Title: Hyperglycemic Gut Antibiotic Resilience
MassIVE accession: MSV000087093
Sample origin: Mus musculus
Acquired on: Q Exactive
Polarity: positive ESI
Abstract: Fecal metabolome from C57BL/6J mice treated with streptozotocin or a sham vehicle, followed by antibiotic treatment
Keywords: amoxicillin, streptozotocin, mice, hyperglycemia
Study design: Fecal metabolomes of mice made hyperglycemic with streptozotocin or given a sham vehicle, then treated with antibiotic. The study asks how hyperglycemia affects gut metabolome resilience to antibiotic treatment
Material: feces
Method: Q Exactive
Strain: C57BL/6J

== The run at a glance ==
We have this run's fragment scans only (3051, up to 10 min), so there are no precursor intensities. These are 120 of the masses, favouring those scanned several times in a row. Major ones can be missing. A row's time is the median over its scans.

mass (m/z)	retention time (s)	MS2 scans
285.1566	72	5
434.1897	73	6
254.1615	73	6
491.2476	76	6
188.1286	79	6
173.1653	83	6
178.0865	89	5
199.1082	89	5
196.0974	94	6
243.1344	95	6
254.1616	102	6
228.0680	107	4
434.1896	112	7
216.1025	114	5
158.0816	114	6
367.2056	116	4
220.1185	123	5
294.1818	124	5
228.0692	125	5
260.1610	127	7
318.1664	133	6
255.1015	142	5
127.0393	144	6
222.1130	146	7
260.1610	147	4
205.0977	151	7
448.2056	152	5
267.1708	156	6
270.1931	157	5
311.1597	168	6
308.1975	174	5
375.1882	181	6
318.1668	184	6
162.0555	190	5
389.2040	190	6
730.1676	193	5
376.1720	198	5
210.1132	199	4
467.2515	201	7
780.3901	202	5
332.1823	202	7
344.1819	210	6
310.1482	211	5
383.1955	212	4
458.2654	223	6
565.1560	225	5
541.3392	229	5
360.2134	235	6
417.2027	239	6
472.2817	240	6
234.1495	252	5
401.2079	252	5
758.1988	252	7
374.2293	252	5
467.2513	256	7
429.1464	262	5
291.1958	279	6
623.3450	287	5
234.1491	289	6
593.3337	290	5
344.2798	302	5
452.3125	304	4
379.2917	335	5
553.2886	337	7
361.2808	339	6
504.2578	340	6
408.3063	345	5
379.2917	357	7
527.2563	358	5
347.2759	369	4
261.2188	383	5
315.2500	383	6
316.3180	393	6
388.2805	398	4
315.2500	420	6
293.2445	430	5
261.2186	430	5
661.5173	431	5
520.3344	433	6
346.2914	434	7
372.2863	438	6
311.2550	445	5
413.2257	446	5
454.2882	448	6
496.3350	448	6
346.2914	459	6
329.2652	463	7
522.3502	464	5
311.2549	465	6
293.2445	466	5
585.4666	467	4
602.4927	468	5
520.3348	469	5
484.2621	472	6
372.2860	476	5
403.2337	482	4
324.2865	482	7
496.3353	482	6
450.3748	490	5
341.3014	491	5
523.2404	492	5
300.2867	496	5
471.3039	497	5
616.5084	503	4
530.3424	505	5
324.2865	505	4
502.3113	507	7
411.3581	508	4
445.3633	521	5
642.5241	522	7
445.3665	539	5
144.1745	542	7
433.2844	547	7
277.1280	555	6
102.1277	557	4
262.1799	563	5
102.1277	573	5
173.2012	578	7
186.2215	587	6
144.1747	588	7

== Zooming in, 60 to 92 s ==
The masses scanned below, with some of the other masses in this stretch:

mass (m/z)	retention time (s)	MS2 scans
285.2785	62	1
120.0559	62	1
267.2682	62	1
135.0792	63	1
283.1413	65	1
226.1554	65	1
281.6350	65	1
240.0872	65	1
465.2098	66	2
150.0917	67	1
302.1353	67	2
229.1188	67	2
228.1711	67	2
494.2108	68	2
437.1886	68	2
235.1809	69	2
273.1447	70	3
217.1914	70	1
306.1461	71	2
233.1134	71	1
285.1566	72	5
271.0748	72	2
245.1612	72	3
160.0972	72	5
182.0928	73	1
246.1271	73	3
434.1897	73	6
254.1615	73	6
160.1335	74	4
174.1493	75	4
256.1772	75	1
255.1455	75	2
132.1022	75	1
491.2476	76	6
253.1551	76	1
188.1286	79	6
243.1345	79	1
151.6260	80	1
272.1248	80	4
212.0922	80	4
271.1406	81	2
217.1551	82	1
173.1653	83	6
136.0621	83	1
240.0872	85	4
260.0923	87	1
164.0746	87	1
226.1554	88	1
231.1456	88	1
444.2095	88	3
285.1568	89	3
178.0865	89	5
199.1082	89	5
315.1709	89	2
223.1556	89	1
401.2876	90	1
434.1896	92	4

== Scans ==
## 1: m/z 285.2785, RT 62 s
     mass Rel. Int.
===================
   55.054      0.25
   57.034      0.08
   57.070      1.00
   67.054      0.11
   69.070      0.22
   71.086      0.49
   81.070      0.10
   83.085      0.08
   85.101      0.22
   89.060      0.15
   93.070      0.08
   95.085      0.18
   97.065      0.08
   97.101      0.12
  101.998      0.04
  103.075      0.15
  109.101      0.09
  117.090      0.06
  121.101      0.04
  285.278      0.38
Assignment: [M+H]+ of C18H36O2; a weak lead is stearic acid, CCCCCCCCCCCCCCCCCC(=O)O or something close to it. Class: Fatty Acyls.
Fragment ions:
55.054 C4H7+
57.034 C3H5O+
57.070 C4H9+
67.054 C5H7+
69.070 C5H9+
71.086 C5H11+
81.070 C6H9+
83.085 C6H11+
85.101 C6H13+
93.070 C7H9+
95.085 C7H11+
97.065 C6H9O+
97.101 C7H13+
103.075 C5H11O2+
109.101 C8H13+
117.090 C6H13O2+
121.101 C9H13+
285.278 C18H37O2+ (precursor)

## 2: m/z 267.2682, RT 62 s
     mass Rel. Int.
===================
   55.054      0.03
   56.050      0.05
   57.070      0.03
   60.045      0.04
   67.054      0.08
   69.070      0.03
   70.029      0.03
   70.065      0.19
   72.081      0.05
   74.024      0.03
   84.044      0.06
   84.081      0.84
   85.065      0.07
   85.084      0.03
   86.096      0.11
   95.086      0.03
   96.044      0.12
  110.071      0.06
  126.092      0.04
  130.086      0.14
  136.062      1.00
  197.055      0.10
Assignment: No formula scored well. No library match.

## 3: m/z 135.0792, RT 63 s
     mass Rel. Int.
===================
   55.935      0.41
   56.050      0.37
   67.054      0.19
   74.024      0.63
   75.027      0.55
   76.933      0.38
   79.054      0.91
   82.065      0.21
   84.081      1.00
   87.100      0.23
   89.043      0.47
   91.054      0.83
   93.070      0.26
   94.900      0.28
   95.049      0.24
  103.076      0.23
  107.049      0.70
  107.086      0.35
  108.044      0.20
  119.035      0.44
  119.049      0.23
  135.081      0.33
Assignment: Neutral losses: C2H4 to 107.049, C2H2O to 93.070. No formula scored well. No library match.

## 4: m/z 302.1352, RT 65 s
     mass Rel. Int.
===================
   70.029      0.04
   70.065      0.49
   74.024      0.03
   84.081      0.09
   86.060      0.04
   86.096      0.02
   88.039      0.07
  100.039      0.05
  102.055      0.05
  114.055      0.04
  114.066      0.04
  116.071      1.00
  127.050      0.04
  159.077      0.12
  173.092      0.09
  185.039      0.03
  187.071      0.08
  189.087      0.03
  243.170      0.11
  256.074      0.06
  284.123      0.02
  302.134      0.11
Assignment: C12H20N3O6+; most likely C12H19N3O6 as [M+H]+. No structure assigned.
Fragment ions:
70.029 C3H4NO+
70.065 C4H8N+
84.081 C5H10N+
88.039 C3H6NO2+
100.039 C4H6NO2+
102.055 C4H8NO2+
116.071 C5H10NO2+
159.077 C6H11N2O3+
173.092 C7H13N2O3+
187.071 C7H11N2O4+
302.134 C12H20N3O6+ (precursor)

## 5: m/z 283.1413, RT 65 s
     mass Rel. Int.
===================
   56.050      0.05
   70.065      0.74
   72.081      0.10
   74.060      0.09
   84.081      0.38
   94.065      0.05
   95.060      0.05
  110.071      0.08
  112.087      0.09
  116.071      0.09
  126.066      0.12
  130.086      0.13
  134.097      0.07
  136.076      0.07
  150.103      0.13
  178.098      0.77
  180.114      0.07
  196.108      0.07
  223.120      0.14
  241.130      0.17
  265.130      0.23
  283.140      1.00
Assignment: Tentative composition C12H19N4O4+.
Fragment ions:
56.050 C3H6N+
70.065 C4H8N+
72.081 C4H10N+
74.060 C3H8NO+
84.081 C5H10N+
94.065 C6H8N+
95.060 C5H7N2+
110.071 C5H8N3+
112.087 C5H10N3+
116.071 C5H10NO2+
126.066 C5H8N3O+
130.086 C6H12NO2+
134.097 C9H12N+
136.076 C8H10NO+
150.103 C8H12N3+
178.098 C9H12N3O+
180.114 C9H14N3O+
196.108 C9H14N3O2+ (loss of C3H5NO2)
223.120 C10H15N4O2+ (loss of C2H4O2)
241.130 C10H17N4O3+ (loss of C2H2O)
265.130 C12H17N4O3+ (loss of H2O)
283.140 C12H19N4O4+ (precursor)

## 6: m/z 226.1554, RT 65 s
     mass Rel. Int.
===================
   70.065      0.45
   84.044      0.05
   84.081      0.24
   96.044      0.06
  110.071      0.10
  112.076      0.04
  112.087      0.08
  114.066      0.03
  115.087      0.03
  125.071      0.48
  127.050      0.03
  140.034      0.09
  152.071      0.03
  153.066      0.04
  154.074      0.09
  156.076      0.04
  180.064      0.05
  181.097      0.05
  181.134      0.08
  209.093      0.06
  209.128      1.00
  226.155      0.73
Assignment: The ion is C11H20N3O2+.
Fragment ions:
70.065 C4H8N+
84.044 C4H6NO+
84.081 C5H10N+
96.044 C5H6NO+
110.071 C5H8N3+
112.087 C5H10N3+
125.071 C6H9N2O+
181.097 C9H13N2O2+ (loss of C2H7N)
181.134 C10H17N2O+ (loss of CH3NO)
209.128 C11H17N2O2+ (loss of NH3)
226.155 C11H20N3O2+ (precursor)

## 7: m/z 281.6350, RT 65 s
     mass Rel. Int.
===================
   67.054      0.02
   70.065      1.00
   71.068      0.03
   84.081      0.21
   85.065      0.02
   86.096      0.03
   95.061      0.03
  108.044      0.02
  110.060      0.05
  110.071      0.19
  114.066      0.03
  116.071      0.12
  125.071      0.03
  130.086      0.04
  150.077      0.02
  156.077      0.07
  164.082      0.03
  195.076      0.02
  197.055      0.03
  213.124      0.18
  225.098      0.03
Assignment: By mass alone: 70.065 C4H8N+. No formula scored well. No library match.

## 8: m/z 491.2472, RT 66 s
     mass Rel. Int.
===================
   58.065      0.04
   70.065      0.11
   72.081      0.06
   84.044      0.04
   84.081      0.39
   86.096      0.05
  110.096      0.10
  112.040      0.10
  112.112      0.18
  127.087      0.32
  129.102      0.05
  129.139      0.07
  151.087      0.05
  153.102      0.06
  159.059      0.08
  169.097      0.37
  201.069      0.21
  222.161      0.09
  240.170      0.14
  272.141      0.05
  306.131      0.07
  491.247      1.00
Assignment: By mass alone: 129.139 C7H17N2+, 112.112 C7H14N+, 86.096 C5H12N+, 84.081 C5H10N+, 72.081 C4H10N+, 70.065 C4H8N+, 58.065 C3H8N+. No formula scored well. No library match.

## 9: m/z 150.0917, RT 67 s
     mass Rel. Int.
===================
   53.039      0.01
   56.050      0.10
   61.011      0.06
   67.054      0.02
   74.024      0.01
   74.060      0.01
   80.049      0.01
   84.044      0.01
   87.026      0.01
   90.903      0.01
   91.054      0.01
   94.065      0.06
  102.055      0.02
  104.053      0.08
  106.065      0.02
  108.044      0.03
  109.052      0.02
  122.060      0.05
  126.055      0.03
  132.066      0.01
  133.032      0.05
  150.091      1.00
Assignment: Tentative composition C9H12NO+. This spectrum alone may not be enough to confirm it.
Fragment ions:
53.039 C4H5+ (loss of C5H7NO)
56.050 C3H6N+ (loss of C6H6O)
67.054 C5H7+ (loss of C4H5NO)
74.060 C3H8NO+ (loss of C6H4)
80.049 C5H6N+ (loss of C4H6O)
84.044 C4H6NO+ (loss of C5H6)
91.054 C7H7+ (loss of C2H5NO)
94.065 C6H8N+ (loss of C3H4O)
106.065 C7H8N+ (loss of C2H4O)
108.044 C6H6NO+ (loss of C3H6)
122.060 C7H8NO+ (loss of C2H4)
150.091 C9H12NO+ (precursor)

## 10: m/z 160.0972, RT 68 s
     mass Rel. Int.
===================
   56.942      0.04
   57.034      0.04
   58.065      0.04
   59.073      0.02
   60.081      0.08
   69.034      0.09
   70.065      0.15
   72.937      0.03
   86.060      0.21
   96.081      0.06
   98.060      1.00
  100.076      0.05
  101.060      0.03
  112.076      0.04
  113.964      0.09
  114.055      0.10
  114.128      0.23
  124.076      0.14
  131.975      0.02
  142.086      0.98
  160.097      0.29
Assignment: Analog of N-methyldeoxynojirimycin (CN1CC(O)C(O)C(O)C1CO); mass difference -18.0106, -H2O. Ion formula C7H14NO3+. The scaffold is a hypothesis.
Fragment ions:
57.034 C3H5O+
58.065 C3H8N+
69.034 C4H5O+ (loss of C3H9NO2)
70.065 C4H8N+ (loss of C3H6O3)
86.060 C4H8NO+ (loss of C3H6O2)
96.081 C6H10N+ (loss of CH2O2 + H2O)
98.060 C5H8NO+ (loss of C2H6O2)
100.076 C5H10NO+ (loss of C2H4O2)
112.076 C6H10NO+ (loss of CH4O2)
124.076 C7H10NO+ (loss of 2 H2O)
142.086 C7H12NO2+ (loss of H2O)
160.097 C7H14NO3+ (precursor)

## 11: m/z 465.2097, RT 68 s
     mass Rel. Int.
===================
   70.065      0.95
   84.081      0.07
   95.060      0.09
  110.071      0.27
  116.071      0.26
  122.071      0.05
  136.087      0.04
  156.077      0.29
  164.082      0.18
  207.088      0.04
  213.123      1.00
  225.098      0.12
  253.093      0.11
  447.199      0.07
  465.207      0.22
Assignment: C20H29N6O7+; most likely C20H28N6O7 as [M+H]+. No structure assigned.
Structure candidates for C20H28N6O7 [M+H]+, most likely first:
NC(CC(=O)O)C(=O)NC(Cc1cnc[nH]1)C(=O)N1CCCC1C(=O)N1CCCC1C(=O)O (in silico), p=22%
something else, p=78%
Fragment ions:
70.065 C4H8N+
84.081 C5H10N+
95.060 C5H7N2+
110.071 C5H8N3+
116.071 C5H10NO2+
122.071 C6H8N3+
156.077 C6H10N3O2+
164.082 C8H10N3O+
213.123 C10H17N2O3+
253.093 C10H13N4O4+
447.199 C20H27N6O6+ (loss of H2O)
465.207 C20H29N6O7+ (precursor)

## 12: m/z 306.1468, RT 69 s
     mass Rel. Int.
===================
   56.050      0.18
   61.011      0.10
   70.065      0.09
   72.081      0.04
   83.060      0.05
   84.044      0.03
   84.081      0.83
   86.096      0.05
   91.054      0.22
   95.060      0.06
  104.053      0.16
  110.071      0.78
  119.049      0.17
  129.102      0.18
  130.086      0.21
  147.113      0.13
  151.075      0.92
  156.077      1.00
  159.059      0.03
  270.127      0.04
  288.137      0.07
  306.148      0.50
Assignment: By mass alone: 86.096 C5H12N+, 84.081 C5H10N+, 70.065 C4H8N+, 56.050 C3H6N+. Candidate ion formulas, none certain: C12H24N3O4S+ 0.24; C15H20N3O4+ 0.09. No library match. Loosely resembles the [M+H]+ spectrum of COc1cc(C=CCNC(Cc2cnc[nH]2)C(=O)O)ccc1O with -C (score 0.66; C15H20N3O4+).

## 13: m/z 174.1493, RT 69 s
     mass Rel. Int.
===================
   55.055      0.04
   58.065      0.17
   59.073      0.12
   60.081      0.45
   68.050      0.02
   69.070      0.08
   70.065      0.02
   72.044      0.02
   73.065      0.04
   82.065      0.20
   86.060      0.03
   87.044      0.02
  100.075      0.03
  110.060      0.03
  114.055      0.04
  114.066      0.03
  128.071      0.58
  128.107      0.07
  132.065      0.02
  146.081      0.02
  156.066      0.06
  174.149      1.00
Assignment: The ion is C9H20NO2+. Class: Carboxylic acids and derivatives.
Structure candidates for C9H19NO2 [M+H]+, most likely first:
3-methyl-2-(trimethylammonio)pentanoate, CCC(C)C(C(=O)[O-])[N+](C)(C)C, p=17%
[(1S)-1-carboxy-3-methylbutyl]-trimethylazanium, CC(C)CC(C(=O)[O-])[N+](C)(C)C, p=11%
something else, p=72%
Fragment ions:
55.055 C4H7+
58.065 C3H8N+
60.081 C3H10N+
69.070 C5H9+
70.065 C4H8N+
73.065 C4H9O+
82.065 C5H8N+
86.060 C4H8NO+ (loss of C5H12O)
87.044 C4H7O2+ (loss of C5H13N)
100.075 C5H10NO+ (loss of C4H10O)
128.107 C7H14NO+ (loss of C2H6O)
174.149 C9H20NO2+ (precursor)

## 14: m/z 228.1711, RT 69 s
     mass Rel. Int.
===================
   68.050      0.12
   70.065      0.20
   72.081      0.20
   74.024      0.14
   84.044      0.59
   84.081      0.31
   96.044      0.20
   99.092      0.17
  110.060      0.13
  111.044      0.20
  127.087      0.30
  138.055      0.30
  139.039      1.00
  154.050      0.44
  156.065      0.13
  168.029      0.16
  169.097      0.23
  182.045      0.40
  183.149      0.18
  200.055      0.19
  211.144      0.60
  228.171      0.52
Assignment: Tentative composition C11H22N3O2+. This spectrum alone may not be enough to confirm it.
Fragment ions:
68.050 C4H6N+
70.065 C4H8N+
72.081 C4H10N+
74.024 C2H4NO2+
84.044 C4H6NO+
84.081 C5H10N+
96.044 C5H6NO+
99.092 C5H11N2+
110.060 C6H8NO+
111.044 C6H7O2+
127.087 C6H11N2O+
169.097 C8H13N2O2+ (loss of C3H9N)
183.149 C10H19N2O+ (loss of CH3NO)
211.144 C11H19N2O2+ (loss of NH3)
228.171 C11H22N3O2+ (precursor)

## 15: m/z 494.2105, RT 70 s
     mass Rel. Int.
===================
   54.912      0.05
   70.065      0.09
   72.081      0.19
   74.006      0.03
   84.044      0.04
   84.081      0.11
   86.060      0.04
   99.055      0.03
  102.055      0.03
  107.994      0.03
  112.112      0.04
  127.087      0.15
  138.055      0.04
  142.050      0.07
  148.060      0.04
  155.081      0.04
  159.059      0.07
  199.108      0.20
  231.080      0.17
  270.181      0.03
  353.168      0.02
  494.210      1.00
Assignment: By mass alone: 112.112 C7H14N+, 102.055 C4H8NO2+, 86.060 C4H8NO+, 84.081 C5H10N+, 72.081 C4H10N+, 70.065 C4H8N+. No formula scored well. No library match.

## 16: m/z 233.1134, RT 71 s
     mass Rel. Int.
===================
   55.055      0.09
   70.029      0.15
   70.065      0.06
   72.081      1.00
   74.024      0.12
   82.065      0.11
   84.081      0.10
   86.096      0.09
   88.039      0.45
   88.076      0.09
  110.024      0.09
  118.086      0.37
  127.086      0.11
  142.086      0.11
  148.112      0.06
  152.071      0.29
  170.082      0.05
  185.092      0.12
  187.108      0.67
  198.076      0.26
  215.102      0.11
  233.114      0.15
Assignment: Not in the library, but it fragments like aspartylleucine (CC(C)CC(NC(=O)C(N)CC(=O)O)C(=O)O) offset by -14.0157 = -CH2. That gives C9H16N2O5 ([M+H]+). The scaffold is a hypothesis.
Fragment ions:
55.055 C4H7+
70.029 C3H4NO+
70.065 C4H8N+
72.081 C4H10N+
74.024 C2H4NO2+
84.081 C5H10N+
86.096 C5H12N+
88.039 C3H6NO2+
110.024 C5H4NO2+
118.086 C5H12NO2+
127.086 C6H11N2O+
142.086 C7H12NO2+ (loss of C2H5NO3)
152.071 C8H10NO2+
170.082 C8H12NO3+ (loss of CH5NO2)
187.108 C8H15N2O3+ (loss of CH2O2)
198.076 C9H12NO4+ (loss of H2O + NH3)
215.102 C9H15N2O4+ (loss of H2O)
233.114 C9H17N2O5+ (precursor)

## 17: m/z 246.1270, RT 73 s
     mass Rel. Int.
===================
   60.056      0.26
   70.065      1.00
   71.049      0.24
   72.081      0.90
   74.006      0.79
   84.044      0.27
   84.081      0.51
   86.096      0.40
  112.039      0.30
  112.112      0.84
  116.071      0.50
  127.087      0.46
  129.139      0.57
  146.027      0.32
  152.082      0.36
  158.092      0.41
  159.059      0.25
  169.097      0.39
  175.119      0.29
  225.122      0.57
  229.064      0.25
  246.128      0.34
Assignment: By mass alone: 129.139 C7H17N2+, 116.071 C5H10NO2+, 112.112 C7H14N+, 86.096 C5H12N+, 84.081 C5H10N+, 72.081 C4H10N+, 70.065 C4H8N+. Candidate ion formulas, none certain: C10H20N3O2S+ 0.13. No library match.

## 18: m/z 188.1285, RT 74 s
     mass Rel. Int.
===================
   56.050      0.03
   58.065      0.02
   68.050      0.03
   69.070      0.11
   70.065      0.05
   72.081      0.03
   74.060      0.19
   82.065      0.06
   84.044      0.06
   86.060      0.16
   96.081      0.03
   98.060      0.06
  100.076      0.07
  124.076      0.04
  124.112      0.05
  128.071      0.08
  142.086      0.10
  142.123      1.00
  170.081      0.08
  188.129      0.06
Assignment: [M+H]+ of C9H17NO3; probably 4-methyl-2-(2-oxopropylamino)pentanoic acid, CC(=O)CNC(CC(C)C)C(=O)O or a near isomer. Class: Carboxylic acids and derivatives.
Fragment ions:
69.070 C5H9+
70.065 C4H8N+
74.060 C3H8NO+
82.065 C5H8N+
84.044 C4H6NO+
86.060 C4H8NO+
98.060 C5H8NO+ (loss of C4H10O2)
100.076 C5H10NO+ (loss of C4H8O2)
124.112 C8H14N+ (loss of CH2O2 + H2O)
128.071 C6H10NO2+ (loss of C3H8O)
142.086 C7H12NO2+ (loss of C2H6O)
142.123 C8H16NO+ (loss of CH2O2)
188.129 C9H18NO3+ (precursor)

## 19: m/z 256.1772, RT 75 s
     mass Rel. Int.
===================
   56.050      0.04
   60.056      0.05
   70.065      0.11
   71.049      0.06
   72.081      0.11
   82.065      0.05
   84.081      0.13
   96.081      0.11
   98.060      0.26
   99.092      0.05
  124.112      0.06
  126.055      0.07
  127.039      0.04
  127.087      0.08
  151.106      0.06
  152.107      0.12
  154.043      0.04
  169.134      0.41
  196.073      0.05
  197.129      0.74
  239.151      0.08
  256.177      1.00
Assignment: Tentative composition C11H22N5O2+.
Fragment ions:
56.050 C3H6N+
70.065 C4H8N+
71.049 C4H7O+
72.081 C4H10N+
82.065 C5H8N+
84.081 C5H10N+
96.081 C6H10N+
98.060 C5H8NO+
99.092 C5H11N2+
124.112 C8H14N+
126.055 C6H8NO2+
127.087 C6H11N2O+
152.107 C9H14NO+
169.134 C9H17N2O+ (loss of C2H5N3O)
197.129 C10H17N2O2+ (loss of CH5N3)
239.151 C11H19N4O2+ (loss of NH3)
256.177 C11H22N5O2+ (precursor)

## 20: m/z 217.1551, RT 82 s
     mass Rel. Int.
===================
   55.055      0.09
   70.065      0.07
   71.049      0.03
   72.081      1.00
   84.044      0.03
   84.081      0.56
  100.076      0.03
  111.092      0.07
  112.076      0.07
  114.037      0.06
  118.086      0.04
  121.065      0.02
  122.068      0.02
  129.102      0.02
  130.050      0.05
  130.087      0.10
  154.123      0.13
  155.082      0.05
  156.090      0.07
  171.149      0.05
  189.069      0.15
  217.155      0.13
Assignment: C10H21N2O3+; most likely C10H20N2O3 as [M+H]+. No structure assigned. Class: Carboxylic acids and derivatives.
Fragment ions:
55.055 C4H7+
70.065 C4H8N+
72.081 C4H10N+
84.081 C5H10N+
111.092 C6H11N2+
112.076 C6H10NO+
130.050 C5H8NO3+ (loss of C5H13N)
130.087 C6H12NO2+ (loss of C4H9NO)
154.123 C9H16NO+ (loss of CH5NO2)
155.082 C7H11N2O2+
171.149 C9H19N2O+ (loss of CH2O2)
217.155 C10H21N2O3+ (precursor)

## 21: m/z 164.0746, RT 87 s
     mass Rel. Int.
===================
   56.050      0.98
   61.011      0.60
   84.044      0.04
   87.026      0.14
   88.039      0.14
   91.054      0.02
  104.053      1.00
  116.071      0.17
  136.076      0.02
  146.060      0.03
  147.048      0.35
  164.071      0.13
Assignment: [M+H]+, C6H13NO2S, COC(=O)C(N)CCSC, Methionine methyl ester [level 2]. Class: Organic acids and derivatives > Carboxylic acids and derivatives.
Fragment ions:
56.050 C3H6N+
61.011 C2H5S+
84.044 C4H6NO+
87.026 C4H7S+ (loss of C2H7NO2)
88.039 C3H6NO2+ (loss of C3H8S)
104.053 C4H10NS+ (loss of C2H4O2)
116.071 C5H10NO2+ (loss of CH4S)
147.048 C6H11O2S+ (loss of NH3)

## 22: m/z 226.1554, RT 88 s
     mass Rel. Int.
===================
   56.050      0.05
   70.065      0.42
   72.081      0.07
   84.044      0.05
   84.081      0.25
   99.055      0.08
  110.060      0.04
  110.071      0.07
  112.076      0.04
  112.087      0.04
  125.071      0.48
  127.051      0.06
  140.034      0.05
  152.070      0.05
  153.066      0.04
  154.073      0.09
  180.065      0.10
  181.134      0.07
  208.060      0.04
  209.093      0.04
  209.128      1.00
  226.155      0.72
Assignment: The ion is C11H20N3O2+.
Fragment ions:
56.050 C3H6N+
70.065 C4H8N+
72.081 C4H10N+
84.044 C4H6NO+
84.081 C5H10N+
99.055 C4H7N2O+
110.071 C5H8N3+
112.076 C6H10NO+
112.087 C5H10N3+
125.071 C6H9N2O+
127.051 C5H7N2O2+ (loss of C6H13N)
152.070 C8H10NO2+ (loss of C3H10N2)
153.066 C7H9N2O2+ (loss of C4H11N)
181.134 C10H17N2O+ (loss of CH3NO)
209.128 C11H17N2O2+ (loss of NH3)
226.155 C11H20N3O2+ (precursor)

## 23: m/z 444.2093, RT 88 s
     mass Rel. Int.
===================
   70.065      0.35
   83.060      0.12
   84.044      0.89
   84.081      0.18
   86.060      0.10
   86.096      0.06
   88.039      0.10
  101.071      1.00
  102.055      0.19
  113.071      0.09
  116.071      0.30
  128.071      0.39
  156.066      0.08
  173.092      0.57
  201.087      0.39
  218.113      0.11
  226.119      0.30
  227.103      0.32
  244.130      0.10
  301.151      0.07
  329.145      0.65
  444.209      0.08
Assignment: C18H30N5O8+; most likely C18H29N5O8 as [M+H]+. No structure assigned.
Fragment ions:
70.065 C4H8N+
83.060 C4H7N2+
84.044 C4H6NO+
84.081 C5H10N+
86.060 C4H8NO+
86.096 C5H12N+
88.039 C3H6NO2+
101.071 C4H9N2O+
102.055 C4H8NO2+
113.071 C5H9N2O+
116.071 C5H10NO2+
128.071 C6H10NO2+
156.066 C7H10NO3+
173.092 C7H13N2O3+
201.087 C8H13N2O4+
218.113 C8H16N3O4+
226.119 C10H16N3O3+
227.103 C10H15N2O4+
244.130 C10H18N3O4+
301.151 C12H21N4O5+
329.145 C13H21N4O6+
444.209 C18H30N5O8+ (precursor)

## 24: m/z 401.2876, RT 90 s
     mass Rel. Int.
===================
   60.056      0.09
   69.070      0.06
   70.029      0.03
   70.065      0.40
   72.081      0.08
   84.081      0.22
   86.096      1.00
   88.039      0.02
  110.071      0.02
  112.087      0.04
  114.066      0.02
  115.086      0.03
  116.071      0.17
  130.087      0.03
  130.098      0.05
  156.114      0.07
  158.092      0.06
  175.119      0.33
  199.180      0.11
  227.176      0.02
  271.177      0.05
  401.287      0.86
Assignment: C18H36N6O4, seen as [M+H]+. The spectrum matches leucylisoleucylarginine, C(CCC(NC(=O)C(NC(=O)C(N)CC(C)C)C(C)CC)C(=O)O)N=C(N)N (MSI level 2). The isomer leucylleucylarginine (CC(C)CC(N)C(=O)NC(CC(C)C)C(=O)NC(CCCN=C(N)N)C(=O)O) fits about as well. (Polypeptides).
Fragment ions:
69.070 C5H9+
70.065 C4H8N+
72.081 C4H10N+
84.081 C5H10N+
86.096 C5H12N+
110.071 C5H8N3+
112.087 C5H10N3+
114.066 C4H8N3O+
115.086 C5H11N2O+
116.071 C5H10NO2+
130.087 C6H12NO2+
130.098 C5H12N3O+
156.114 C7H14N3O+
158.092 C6H12N3O2+
175.119 C6H15N4O2+
199.180 C11H23N2O+
227.176 C12H23N2O2+
271.177 C12H23N4O3+
401.287 C18H37N6O4+ (precursor)

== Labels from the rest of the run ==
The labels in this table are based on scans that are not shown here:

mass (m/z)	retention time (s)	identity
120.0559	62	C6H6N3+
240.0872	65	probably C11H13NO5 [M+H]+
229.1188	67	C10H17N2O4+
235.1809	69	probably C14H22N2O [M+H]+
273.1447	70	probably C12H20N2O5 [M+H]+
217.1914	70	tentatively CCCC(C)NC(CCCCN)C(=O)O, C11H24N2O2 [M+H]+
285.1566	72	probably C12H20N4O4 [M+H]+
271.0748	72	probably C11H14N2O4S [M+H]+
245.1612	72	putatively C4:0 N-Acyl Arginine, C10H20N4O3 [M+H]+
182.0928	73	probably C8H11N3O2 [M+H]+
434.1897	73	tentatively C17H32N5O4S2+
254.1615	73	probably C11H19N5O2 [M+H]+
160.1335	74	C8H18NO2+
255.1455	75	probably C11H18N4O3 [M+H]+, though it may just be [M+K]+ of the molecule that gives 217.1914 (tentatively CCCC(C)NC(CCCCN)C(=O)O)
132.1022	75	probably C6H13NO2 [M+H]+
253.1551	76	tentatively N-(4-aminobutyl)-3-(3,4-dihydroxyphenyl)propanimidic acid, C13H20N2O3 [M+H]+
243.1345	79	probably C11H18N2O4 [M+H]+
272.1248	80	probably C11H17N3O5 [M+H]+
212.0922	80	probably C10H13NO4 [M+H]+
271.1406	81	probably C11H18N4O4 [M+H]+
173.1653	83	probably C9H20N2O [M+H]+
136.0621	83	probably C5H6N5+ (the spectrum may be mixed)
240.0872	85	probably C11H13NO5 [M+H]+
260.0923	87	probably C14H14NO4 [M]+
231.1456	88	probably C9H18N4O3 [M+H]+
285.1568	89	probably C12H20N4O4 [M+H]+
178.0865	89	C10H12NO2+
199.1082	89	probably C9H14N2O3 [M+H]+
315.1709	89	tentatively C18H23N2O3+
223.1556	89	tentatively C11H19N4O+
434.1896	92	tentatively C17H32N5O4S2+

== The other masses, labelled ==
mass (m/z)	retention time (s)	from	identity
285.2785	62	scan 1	tentatively stearic acid or an isomer, C18H36O2 [M+H]+
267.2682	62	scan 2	unlabelled
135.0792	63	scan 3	unlabelled
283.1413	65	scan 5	tentatively C12H19N4O4+
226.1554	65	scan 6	C11H20N3O2+
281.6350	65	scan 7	unlabelled
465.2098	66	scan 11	probably C20H28N6O7 [M+H]+
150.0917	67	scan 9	tentatively C9H12NO+
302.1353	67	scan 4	probably C12H19N3O6 [M+H]+
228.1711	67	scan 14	tentatively C11H22N3O2+
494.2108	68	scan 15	unlabelled
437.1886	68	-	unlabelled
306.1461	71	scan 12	unlabelled
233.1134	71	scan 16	probably C9H16N2O5 [M+H]+
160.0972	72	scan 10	C7H14NO3+
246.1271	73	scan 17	unlabelled
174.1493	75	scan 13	C9H20NO2+
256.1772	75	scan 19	tentatively C11H22N5O2+
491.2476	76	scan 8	unlabelled
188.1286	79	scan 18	likely 4-methyl-2-(2-oxopropylamino)pentanoic acid or an isomer, C9H17NO3 [M+H]+
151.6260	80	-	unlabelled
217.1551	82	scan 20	probably C10H20N2O3 [M+H]+
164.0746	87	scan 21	putatively Methionine methyl ester, C6H13NO2S [M+H]+
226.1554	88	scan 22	C11H20N3O2+
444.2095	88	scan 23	probably C18H29N5O8 [M+H]+
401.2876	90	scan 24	putatively leucylisoleucylarginine or an isomer, C18H36N6O4 [M+H]+